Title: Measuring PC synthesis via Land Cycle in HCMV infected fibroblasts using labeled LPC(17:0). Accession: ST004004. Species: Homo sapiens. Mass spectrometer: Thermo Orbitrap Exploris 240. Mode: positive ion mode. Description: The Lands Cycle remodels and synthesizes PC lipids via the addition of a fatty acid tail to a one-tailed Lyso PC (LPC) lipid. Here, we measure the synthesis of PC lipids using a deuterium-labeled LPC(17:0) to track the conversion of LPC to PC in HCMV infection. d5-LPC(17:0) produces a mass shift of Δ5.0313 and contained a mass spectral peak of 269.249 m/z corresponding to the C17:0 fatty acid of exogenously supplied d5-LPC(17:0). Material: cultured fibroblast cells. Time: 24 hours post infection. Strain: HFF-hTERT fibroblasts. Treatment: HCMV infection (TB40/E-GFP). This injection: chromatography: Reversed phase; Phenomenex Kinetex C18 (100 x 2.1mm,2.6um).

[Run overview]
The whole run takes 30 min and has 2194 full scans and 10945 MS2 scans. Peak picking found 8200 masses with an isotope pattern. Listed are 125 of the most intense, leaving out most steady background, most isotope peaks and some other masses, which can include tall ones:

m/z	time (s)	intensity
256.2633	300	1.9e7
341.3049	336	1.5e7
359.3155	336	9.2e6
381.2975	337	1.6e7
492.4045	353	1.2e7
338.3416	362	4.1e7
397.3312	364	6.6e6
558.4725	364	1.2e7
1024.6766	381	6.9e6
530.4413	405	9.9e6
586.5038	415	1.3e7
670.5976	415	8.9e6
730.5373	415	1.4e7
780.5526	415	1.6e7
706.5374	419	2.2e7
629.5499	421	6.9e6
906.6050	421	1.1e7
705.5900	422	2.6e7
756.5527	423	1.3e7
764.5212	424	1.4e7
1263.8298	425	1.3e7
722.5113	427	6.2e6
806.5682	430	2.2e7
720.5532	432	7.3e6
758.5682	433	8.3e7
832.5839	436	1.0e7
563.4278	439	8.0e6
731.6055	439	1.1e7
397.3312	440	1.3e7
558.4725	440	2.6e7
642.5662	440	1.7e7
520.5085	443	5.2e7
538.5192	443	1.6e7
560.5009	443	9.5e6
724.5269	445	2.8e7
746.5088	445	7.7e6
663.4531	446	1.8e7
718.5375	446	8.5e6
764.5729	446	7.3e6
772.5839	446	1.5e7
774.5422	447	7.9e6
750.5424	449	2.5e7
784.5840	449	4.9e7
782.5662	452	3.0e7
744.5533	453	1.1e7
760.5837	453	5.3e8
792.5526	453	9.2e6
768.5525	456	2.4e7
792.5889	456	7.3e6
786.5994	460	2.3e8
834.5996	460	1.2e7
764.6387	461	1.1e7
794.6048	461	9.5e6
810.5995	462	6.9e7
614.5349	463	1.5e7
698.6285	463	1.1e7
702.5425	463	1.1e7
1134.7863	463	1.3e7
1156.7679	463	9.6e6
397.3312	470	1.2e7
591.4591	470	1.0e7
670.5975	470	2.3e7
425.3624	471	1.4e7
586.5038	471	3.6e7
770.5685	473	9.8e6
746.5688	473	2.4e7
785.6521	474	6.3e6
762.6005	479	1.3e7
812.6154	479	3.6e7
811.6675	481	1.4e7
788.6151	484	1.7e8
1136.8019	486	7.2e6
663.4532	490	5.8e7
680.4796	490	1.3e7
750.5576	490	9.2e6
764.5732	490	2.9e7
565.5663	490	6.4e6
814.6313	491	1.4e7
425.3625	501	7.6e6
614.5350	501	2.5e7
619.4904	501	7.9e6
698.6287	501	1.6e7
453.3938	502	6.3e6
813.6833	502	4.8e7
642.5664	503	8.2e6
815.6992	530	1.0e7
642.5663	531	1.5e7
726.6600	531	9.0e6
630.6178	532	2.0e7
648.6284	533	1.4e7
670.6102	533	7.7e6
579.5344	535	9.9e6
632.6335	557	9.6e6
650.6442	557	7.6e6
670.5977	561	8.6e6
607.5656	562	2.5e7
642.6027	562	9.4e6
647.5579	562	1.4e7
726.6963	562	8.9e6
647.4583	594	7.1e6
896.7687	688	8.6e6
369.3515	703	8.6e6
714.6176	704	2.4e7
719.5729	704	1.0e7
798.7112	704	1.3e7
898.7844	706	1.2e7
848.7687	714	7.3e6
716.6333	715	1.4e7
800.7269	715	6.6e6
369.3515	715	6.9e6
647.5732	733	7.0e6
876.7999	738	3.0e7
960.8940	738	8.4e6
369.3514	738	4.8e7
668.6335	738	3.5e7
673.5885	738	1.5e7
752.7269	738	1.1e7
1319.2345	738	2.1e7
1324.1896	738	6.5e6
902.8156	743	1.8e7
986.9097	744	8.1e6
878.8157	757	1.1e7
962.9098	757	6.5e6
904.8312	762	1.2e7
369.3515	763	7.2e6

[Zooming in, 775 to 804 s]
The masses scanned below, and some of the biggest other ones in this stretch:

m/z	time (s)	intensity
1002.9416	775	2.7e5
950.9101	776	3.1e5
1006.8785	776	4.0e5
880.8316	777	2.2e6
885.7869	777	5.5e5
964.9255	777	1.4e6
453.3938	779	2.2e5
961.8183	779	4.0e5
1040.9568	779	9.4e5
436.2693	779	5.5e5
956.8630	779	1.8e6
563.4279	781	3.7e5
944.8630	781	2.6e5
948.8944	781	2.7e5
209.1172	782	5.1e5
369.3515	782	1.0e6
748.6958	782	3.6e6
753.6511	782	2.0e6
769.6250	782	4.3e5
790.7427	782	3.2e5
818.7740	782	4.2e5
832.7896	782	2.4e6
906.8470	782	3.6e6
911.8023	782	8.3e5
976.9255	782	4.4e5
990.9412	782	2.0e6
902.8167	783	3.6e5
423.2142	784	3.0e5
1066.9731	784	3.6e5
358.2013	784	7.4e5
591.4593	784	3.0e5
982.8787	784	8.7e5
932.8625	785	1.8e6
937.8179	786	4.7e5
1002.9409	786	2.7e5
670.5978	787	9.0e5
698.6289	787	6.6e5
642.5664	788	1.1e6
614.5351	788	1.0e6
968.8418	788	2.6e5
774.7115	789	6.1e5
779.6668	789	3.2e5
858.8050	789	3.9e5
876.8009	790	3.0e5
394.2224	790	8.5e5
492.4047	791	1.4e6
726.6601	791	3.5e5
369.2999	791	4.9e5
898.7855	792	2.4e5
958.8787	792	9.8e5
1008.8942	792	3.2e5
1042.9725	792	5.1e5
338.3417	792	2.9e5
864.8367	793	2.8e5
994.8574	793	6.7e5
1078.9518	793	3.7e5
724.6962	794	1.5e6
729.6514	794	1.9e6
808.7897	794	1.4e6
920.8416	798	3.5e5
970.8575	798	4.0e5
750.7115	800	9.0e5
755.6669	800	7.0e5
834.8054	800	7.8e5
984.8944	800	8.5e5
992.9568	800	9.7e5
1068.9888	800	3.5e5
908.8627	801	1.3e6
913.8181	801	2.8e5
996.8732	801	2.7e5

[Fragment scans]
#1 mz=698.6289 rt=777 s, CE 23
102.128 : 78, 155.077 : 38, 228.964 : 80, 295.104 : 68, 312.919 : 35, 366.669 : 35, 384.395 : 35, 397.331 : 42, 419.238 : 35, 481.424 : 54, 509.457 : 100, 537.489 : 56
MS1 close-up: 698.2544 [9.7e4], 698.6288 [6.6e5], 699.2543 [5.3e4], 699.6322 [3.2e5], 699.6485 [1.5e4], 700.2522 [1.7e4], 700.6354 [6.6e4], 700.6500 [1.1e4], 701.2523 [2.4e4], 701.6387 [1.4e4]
Composition C42H84NO6+; not identified further. Likely class: Glycerolipids.
Peak formulas, by exact mass: 397.331 = C24H45O4+; 481.424 = C30H57O4+; 509.457 = C32H61O4+; 537.489 = C34H65O4+

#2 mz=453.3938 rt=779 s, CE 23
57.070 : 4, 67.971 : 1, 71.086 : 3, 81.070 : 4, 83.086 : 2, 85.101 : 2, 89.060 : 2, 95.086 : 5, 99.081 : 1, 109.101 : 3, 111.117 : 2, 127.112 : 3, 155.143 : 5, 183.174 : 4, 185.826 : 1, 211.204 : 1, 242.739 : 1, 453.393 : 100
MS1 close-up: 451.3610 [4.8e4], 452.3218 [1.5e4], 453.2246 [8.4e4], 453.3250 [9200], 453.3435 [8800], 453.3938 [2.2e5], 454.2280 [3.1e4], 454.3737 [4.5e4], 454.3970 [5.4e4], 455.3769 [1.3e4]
Composition C28H53O4+; not identified further. May be an in-source fragment.
Peak formulas, by exact mass: 57.070 = C4H9+; 71.086 = C5H11+; 81.070 = C6H9+; 83.086 = C6H11+; 85.101 = C6H13+; 95.086 = C7H11+; 99.081 = C6H11O+; 109.101 = C8H13+; 111.117 = C8H15+; 127.112 = C8H15O+; 155.143 = C10H19O+; 183.174 = C12H23O+; 453.393 = precursor

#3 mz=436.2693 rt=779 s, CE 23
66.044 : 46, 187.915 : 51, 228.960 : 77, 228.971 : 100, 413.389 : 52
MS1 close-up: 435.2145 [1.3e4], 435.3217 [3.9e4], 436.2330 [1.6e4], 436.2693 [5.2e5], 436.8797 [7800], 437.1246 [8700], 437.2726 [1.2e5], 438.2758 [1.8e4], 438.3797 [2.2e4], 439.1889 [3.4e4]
Ion formula probably C24H38NO6+. This scan alone may not settle the call. Much of the strong signal is not assigned to this ion.

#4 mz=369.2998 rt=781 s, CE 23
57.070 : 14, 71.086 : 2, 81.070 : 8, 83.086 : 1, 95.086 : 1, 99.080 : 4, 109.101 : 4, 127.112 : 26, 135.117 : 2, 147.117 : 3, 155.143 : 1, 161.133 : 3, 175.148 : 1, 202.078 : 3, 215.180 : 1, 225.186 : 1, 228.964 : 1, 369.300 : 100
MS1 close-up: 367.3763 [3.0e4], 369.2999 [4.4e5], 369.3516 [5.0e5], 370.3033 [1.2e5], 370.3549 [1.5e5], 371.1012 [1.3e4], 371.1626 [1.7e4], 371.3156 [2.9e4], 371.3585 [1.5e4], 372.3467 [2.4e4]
Ion formula probably C22H41O4+. The spectrum may be mixed.
Peak formulas, by exact mass: 57.070 = C4H9+; 71.086 = C5H11+; 81.070 = C6H9+; 83.086 = C6H11+; 95.086 = C7H11+; 99.080 = C6H11O+; 109.101 = C8H13+; 127.112 = C8H15O+; 135.117 = C10H15+; 147.117 = C11H15+; 155.143 = C10H19O+; 161.133 = C12H17+; 175.148 = C13H19+; 225.186 = C14H25O2+; 369.300 = precursor

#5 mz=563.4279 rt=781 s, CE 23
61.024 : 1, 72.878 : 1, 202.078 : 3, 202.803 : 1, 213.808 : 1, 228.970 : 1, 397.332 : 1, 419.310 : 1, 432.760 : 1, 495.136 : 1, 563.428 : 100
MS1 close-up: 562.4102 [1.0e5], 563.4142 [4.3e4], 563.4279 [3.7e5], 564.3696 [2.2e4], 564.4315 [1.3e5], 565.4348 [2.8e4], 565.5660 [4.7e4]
Composition C32H60NaO6+; not identified further. This ion alone may not settle the call.

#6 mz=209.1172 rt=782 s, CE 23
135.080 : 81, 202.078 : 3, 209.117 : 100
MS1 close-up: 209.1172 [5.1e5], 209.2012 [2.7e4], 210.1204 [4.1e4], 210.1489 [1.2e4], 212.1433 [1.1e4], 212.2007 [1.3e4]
Likely formula C12H16O3 ([M+H]+, ion C12H17O3+).
Peak formulas, by exact mass: 135.080 = C9H11O+ (loss of C3H6O2); 209.117 = precursor

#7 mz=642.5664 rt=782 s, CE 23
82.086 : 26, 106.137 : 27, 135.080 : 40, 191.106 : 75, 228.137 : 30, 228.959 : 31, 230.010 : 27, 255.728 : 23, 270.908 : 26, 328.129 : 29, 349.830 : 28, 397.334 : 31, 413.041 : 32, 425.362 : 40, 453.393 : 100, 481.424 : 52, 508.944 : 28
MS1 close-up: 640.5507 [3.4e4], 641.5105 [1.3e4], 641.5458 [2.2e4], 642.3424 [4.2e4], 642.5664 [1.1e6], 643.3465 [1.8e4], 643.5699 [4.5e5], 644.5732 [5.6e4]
Ion formula probably C38H76NO6+.

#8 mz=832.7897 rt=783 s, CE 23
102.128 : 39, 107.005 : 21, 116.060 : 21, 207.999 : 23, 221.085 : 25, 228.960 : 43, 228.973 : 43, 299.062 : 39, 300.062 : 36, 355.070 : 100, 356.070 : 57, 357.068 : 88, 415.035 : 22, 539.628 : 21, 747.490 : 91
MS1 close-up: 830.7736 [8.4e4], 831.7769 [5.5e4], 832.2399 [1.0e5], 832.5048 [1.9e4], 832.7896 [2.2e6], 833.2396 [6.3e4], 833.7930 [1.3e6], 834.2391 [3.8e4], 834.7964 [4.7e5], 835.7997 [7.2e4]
Likely siloxane background ion. This scan alone may not settle the call.

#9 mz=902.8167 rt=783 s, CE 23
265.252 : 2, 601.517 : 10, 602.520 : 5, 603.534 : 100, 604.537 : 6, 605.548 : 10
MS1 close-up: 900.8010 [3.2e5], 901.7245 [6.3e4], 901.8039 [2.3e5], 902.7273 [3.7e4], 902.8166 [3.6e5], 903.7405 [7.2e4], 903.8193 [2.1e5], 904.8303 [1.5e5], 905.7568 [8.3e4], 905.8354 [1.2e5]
Lipid: TG 54:3 (C57H104O6, [M+NH4]+).
Peak formulas, by exact mass: 603.534 = C39H71O4+

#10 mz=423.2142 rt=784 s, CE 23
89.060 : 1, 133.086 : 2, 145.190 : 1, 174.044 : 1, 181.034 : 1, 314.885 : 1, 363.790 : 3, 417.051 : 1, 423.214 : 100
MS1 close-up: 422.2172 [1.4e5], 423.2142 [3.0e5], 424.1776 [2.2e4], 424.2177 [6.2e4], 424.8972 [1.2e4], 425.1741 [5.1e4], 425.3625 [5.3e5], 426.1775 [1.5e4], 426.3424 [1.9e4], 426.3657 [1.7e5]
Ion formula probably C24H32NaO5+. This ion alone may not settle the call.

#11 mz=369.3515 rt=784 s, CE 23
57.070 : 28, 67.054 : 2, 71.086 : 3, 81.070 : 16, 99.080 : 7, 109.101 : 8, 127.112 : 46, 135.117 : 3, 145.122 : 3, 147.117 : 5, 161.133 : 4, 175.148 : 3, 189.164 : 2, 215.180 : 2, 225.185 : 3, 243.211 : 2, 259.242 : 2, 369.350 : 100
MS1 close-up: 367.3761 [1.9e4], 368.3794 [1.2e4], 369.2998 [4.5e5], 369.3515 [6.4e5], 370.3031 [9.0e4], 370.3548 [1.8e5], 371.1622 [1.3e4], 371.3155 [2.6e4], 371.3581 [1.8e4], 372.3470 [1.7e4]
Composition C27H45+; not identified further. This scan alone may not settle the call.
Peak formulas, by exact mass: 57.070 = C4H9+; 67.054 = C5H7+; 71.086 = C5H11+; 81.070 = C6H9+; 109.101 = C8H13+; 135.117 = C10H15+; 147.117 = C11H15+; 161.133 = C12H17+; 175.148 = C13H19+; 189.164 = C14H21+; 215.180 = C16H23+; 243.211 = C18H27+; 259.242 = C19H31+; 369.350 = precursor
Chance of each structure: Cholesterol, CC(C)CCCC(C)C1CCC2C3CC=C4CC(O)CCC4(C)C3CCC12C as [M+H-H2O]+ (36%); 5-beta-cholestan-3-beta,6-beta-diol, CC(C)CCCC(C)C1CCC2C3CC(O)C4CC(O)CCC4(C)C3CCC12C as [M+H-2H2O]+ (8%); 5beta-cholestane-3alpha,7alpha-diol, CC(C)CCCC(C)C1CCC2C3C(O)CC4CC(O)CCC4(C)C3CCC12C as [M+H-2H2O]+ (3%); CCCCCCC(C)C1CCC2C3CC=C4CC(O)CCC4(C)C3CCC12C as [M+H-H2O]+ (3%); CC(CCC(C)(C)C)C1CCC2C3CC=C4CC(O)CCC4(C)C3CCC12C as [M+H-H2O]+ (3%); other (47%)

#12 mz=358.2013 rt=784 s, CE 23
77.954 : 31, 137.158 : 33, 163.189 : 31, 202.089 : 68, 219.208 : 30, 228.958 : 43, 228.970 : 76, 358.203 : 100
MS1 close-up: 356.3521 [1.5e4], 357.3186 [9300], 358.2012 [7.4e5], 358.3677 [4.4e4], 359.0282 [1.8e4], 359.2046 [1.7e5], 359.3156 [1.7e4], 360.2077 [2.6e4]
Ion formula probably C21H28NO4+. This scan alone may not settle the call.

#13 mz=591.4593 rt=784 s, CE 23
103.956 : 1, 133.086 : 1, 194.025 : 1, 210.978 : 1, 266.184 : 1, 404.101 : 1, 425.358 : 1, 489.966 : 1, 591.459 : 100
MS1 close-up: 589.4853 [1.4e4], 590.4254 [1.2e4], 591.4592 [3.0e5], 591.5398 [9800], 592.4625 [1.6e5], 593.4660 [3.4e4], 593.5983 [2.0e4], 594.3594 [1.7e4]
Composition C34H64NaO6+; not identified further. This ion alone may not settle the call.

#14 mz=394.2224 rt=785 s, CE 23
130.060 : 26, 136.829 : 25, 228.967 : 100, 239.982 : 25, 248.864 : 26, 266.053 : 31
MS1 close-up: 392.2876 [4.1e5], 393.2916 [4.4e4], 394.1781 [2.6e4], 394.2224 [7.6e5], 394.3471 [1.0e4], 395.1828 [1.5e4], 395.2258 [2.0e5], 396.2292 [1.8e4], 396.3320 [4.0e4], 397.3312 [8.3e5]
Ion formula probably C21H32NO6+. This scan alone may not settle the call.

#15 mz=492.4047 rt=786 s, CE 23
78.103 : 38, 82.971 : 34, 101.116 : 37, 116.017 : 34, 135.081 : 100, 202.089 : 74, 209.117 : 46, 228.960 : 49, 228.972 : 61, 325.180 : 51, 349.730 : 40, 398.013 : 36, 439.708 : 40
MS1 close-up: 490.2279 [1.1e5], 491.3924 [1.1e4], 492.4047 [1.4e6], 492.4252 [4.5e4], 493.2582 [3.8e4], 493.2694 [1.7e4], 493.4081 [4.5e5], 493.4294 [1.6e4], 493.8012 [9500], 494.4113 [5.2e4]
Ion formula probably C30H54NO4+. This scan alone may not settle the call. Much of the strong signal is not assigned to this ion.

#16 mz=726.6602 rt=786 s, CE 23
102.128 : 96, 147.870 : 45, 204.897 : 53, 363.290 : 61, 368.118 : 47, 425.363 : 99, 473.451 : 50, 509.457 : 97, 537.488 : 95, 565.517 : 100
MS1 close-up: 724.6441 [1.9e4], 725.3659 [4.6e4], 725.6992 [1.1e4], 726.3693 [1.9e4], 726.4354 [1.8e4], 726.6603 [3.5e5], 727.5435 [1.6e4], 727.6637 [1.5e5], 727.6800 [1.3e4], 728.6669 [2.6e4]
Composition C44H88NO6+; not identified further. Likely class: Glycerolipids.
Peak formulas, by exact mass: 363.290 = C23H39O3+; 425.363 = C26H49O4+; 509.457 = C32H61O4+; 537.488 = C34H65O4+

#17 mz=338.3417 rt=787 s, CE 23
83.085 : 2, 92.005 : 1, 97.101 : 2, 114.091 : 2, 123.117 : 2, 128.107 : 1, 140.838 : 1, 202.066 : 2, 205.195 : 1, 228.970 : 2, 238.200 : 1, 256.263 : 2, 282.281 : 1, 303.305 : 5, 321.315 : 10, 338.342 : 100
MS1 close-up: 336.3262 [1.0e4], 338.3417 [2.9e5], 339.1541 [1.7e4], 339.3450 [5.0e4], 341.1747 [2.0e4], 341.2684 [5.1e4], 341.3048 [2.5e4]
Tentatively the lipid FA 22:1 amide (C22H43NO, [M+H]+).
Peak formulas, by exact mass: 83.085 = C6H11+; 97.101 = C7H13+; 114.091 = C6H12NO+; 123.117 = C9H15+; 128.107 = C7H14NO+; 256.263 = C16H34NO+ (loss of C6H10); 303.305 = C22H39+ (loss of H2O + NH3); 321.315 = C22H41O+ (loss of NH3); 338.342 = precursor

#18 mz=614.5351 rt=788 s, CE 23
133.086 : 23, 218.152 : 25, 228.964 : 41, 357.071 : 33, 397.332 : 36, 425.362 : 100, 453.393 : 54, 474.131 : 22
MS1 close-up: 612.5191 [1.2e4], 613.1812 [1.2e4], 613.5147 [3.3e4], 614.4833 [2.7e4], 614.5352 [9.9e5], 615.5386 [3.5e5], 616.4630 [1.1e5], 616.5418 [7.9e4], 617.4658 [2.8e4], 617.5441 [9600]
Ion formula probably C36H72NO6+.
Peak formulas, by exact mass: 397.332 = C24H45O4+; 425.362 = C26H49O4+; 453.393 = C28H53O4+

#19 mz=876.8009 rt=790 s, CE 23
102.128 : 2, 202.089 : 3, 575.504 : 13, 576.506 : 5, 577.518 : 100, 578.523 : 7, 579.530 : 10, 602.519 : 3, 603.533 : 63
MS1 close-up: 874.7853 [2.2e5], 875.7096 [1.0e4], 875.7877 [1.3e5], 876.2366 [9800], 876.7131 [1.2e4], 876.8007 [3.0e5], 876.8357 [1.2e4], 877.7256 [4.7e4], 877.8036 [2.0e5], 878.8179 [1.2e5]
Lipid: TG 52:2 (C55H102O6, [M+NH4]+).
Peak formulas, by exact mass: 575.504 = C37H67O4+; 577.518 = C37H69O4+; 603.533 = C39H71O4+

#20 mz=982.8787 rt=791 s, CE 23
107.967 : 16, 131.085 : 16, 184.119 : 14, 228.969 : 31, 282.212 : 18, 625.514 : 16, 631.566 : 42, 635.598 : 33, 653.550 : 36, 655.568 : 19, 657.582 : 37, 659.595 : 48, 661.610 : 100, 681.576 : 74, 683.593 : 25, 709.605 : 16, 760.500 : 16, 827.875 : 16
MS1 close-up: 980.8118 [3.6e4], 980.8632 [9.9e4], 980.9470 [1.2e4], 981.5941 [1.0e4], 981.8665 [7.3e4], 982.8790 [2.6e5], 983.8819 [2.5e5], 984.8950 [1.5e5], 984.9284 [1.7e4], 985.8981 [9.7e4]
Level 3: TG 60:5 | C63H112O6 | [M+NH4]+.
Peak formulas, by exact mass: 131.085 = C10H11+; 631.566 = C41H75O4+; 635.598 = C41H79O4+; 653.550 = C43H73O4+; 657.582 = C43H77O4+; 659.595 = C43H79O4+

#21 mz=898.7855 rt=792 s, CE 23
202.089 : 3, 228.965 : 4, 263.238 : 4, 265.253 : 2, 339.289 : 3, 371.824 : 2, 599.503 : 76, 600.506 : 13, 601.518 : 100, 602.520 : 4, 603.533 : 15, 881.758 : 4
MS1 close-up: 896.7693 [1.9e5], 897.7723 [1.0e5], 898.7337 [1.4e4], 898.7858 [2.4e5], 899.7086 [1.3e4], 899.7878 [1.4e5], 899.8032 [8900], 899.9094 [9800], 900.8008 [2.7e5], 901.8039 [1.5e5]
[M+NH4]+ of TG 54:5, C57H100O6 (rule-based lipid annotation).
Peak formulas, by exact mass: 599.503 = C39H67O4+; 601.518 = C39H69O4+; 603.533 = C39H71O4+

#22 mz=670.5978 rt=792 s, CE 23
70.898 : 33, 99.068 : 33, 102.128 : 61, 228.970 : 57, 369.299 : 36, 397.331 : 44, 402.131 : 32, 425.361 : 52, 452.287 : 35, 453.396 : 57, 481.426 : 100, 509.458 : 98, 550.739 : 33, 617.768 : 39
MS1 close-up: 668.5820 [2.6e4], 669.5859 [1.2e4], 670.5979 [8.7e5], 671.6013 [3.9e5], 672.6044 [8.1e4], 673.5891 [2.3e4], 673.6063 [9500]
Composition C40H80NO6+; not identified further. Likely class: Glycerolipids.
Peak formulas, by exact mass: 369.299 = C22H41O4+; 397.331 = C24H45O4+; 425.361 = C26H49O4+; 481.426 = C30H57O4+; 509.458 = C32H61O4+

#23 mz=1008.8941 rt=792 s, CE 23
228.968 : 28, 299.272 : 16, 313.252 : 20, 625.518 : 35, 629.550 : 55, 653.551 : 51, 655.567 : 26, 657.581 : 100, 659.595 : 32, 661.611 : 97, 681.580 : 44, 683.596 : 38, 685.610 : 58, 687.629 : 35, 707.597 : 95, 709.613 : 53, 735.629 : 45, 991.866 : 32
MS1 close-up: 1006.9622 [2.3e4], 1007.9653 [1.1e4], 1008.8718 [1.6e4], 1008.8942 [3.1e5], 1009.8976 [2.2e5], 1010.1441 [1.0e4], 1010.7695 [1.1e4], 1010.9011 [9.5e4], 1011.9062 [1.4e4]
[M+NH4]+ of TG 62:6, C65H114O6 (rule-based lipid annotation). Only the total of carbons and double bonds is known.
Peak formulas, by exact mass: 299.272 = C22H35+; 313.252 = C22H33O+; 625.518 = C41H69O4+; 629.550 = C41H73O4+; 653.551 = C43H73O4+; 655.567 = C43H75O4+; 657.581 = C43H77O4+; 681.580 = C45H77O4+; 683.596 = C45H79O4+; 687.629 = C45H83O4+; 707.597 = C47H79O4+; 709.613 = C47H81O4+; 735.629 = C49H83O4+; 991.866 = C65H115O6+ (loss of NH3)

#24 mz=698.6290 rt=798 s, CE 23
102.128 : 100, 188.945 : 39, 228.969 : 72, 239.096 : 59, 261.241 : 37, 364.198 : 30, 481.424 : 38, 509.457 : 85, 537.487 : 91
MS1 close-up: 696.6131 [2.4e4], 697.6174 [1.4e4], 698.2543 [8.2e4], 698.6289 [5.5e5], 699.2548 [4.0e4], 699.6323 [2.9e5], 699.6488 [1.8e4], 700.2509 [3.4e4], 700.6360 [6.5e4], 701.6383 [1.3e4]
Composition C42H84NO6+; not identified further. Likely class: Glycerolipids.
Peak formulas, by exact mass: 481.424 = C30H57O4+; 509.457 = C32H61O4+; 537.487 = C34H65O4+

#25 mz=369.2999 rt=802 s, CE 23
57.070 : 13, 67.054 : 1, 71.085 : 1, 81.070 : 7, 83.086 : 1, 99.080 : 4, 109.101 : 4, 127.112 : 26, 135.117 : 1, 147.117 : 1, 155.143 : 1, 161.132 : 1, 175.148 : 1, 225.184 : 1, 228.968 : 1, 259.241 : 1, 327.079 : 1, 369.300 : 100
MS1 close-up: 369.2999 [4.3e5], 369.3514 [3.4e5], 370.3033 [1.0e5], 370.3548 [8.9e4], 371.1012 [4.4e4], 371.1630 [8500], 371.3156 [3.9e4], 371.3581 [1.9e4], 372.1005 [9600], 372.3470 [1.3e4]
Composition C22H41O4+; not identified further. Likely class: Fatty Acyls.
Peak formulas, by exact mass: 57.070 = C4H9+; 71.085 = C5H11+; 81.070 = C6H9+; 99.080 = C6H11O+; 109.101 = C8H13+; 127.112 = C8H15O+; 135.117 = C10H15+; 147.117 = C11H15+; 155.143 = C10H19O+; 161.132 = C12H17+; 369.300 = precursor

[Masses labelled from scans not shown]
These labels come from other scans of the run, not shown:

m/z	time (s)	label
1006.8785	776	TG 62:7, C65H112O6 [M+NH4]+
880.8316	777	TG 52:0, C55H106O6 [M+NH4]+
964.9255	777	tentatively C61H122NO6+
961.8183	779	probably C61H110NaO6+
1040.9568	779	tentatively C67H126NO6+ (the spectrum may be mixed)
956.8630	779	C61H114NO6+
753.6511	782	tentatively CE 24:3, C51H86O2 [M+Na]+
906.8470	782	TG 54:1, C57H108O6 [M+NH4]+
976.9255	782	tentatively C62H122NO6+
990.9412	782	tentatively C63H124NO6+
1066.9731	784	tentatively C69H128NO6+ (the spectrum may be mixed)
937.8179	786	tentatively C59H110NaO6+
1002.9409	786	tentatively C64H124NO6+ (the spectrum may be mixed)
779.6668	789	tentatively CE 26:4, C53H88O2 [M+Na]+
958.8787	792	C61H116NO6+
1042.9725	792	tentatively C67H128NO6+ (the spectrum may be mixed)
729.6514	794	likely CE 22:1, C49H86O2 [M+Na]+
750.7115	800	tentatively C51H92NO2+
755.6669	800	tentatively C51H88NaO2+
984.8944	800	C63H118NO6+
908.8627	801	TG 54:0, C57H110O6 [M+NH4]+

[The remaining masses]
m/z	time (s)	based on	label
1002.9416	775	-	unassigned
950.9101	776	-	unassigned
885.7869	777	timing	probably [M+Na]+ of the molecule that gives 880.8316 (TG 52:0)
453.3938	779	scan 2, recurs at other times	C28H53O4+ (perhaps background, or a peak's tail)
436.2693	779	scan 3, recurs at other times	tentatively C24H38NO6+ (the spectrum may be mixed) (perhaps background, or a peak's tail)
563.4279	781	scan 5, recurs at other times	probably C32H60NaO6+ (perhaps background, or a peak's tail)
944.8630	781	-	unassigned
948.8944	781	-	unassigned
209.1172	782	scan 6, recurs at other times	probably C12H16O3 [M+H]+ (perhaps background, or a peak's tail)
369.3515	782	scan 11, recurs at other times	probably C27H45+ (perhaps background, or a peak's tail)
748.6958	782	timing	probably [M+NH4]+ of the molecule that gives 753.6511 (tentatively CE 24:3)
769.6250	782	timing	probably [M+K]+ of the molecule that gives 753.6511 (tentatively CE 24:3)
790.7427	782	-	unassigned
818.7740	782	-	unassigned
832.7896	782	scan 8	probably a siloxane background ion
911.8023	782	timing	probably [M+Na]+ of the molecule that gives 906.8470 (TG 54:1)
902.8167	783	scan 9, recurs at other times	TG 54:3, C57H104O6 [M+NH4]+ (perhaps background, or a peak's tail)
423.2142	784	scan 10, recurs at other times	tentatively C24H32NaO5+ (perhaps background, or a peak's tail)
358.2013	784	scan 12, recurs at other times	tentatively C21H28NO4+ (perhaps background, or a peak's tail)
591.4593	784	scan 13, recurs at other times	probably C34H64NaO6+ (perhaps background, or a peak's tail)
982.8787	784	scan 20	TG 60:5, C63H112O6 [M+NH4]+
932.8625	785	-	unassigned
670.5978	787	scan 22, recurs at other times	C40H80NO6+ (perhaps background, or a peak's tail)
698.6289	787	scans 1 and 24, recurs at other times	C42H84NO6+ (perhaps background, or a peak's tail)
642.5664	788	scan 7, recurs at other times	tentatively C38H76NO6+ (perhaps background, or a peak's tail)
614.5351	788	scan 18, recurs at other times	tentatively C36H72NO6+ (perhaps background, or a peak's tail)
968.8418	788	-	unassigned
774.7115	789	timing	probably [M+NH4]+ of the molecule that gives 779.6668 (tentatively CE 26:4)
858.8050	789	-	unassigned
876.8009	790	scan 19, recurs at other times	TG 52:2, C55H102O6 [M+NH4]+ (perhaps background, or a peak's tail)
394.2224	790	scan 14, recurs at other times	tentatively C21H32NO6+ (perhaps background, or a peak's tail)
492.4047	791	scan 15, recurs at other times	tentatively C30H54NO4+ (the spectrum may be mixed) (perhaps background, or a peak's tail)
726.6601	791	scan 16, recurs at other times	C44H88NO6+ (perhaps background, or a peak's tail)
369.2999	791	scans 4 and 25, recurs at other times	tentatively C22H41O4+ (the spectrum may be mixed) (perhaps background, or a peak's tail)
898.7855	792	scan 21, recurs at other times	TG 54:5, C57H100O6 [M+NH4]+ (perhaps background, or a peak's tail)
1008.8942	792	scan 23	TG 62:6, C65H114O6 [M+NH4]+
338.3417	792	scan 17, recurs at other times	tentatively FA 22:1 amide, C22H43NO [M+H]+, usually a lab contaminant (perhaps background, or a peak's tail)
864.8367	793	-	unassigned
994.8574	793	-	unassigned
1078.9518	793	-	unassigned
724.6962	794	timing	probably [M+NH4]+ of the molecule that gives 729.6514 (likely CE 22:1)
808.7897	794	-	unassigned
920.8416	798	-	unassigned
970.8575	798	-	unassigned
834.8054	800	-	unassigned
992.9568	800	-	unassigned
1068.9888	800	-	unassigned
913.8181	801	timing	probably [M+Na]+ of the molecule that gives 908.8627 (TG 54:0)
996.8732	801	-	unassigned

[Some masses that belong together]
- At 777 s, 2 masses probably come from one molecule, TG 52:0 (C55H106O6): 880.8316 [M+NH4]+ and 885.7869 [M+Na]+.
- At 782 s, 2 masses probably come from one molecule, TG 54:1 (C57H108O6): 906.8470 [M+NH4]+ and 911.8023 [M+Na]+.
- At 782 s, 3 masses probably come from one molecule, tentatively CE 24:3 (C51H86O2): 753.6511 [M+Na]+, 748.6958 [M+NH4]+ and 769.6250 [M+K]+.
- At 789 s, 2 masses probably come from one molecule, tentatively CE 26:4 (C53H88O2): 779.6668 [M+Na]+ and 774.7115 [M+NH4]+.
- At 794 s, 2 masses probably come from one molecule, likely CE 22:1 (C49H86O2): 729.6514 [M+Na]+ and 724.6962 [M+NH4]+.
- At 801 s, 2 masses probably come from one molecule, TG 54:0 (C57H110O6): 908.8627 [M+NH4]+ and 913.8181 [M+Na]+.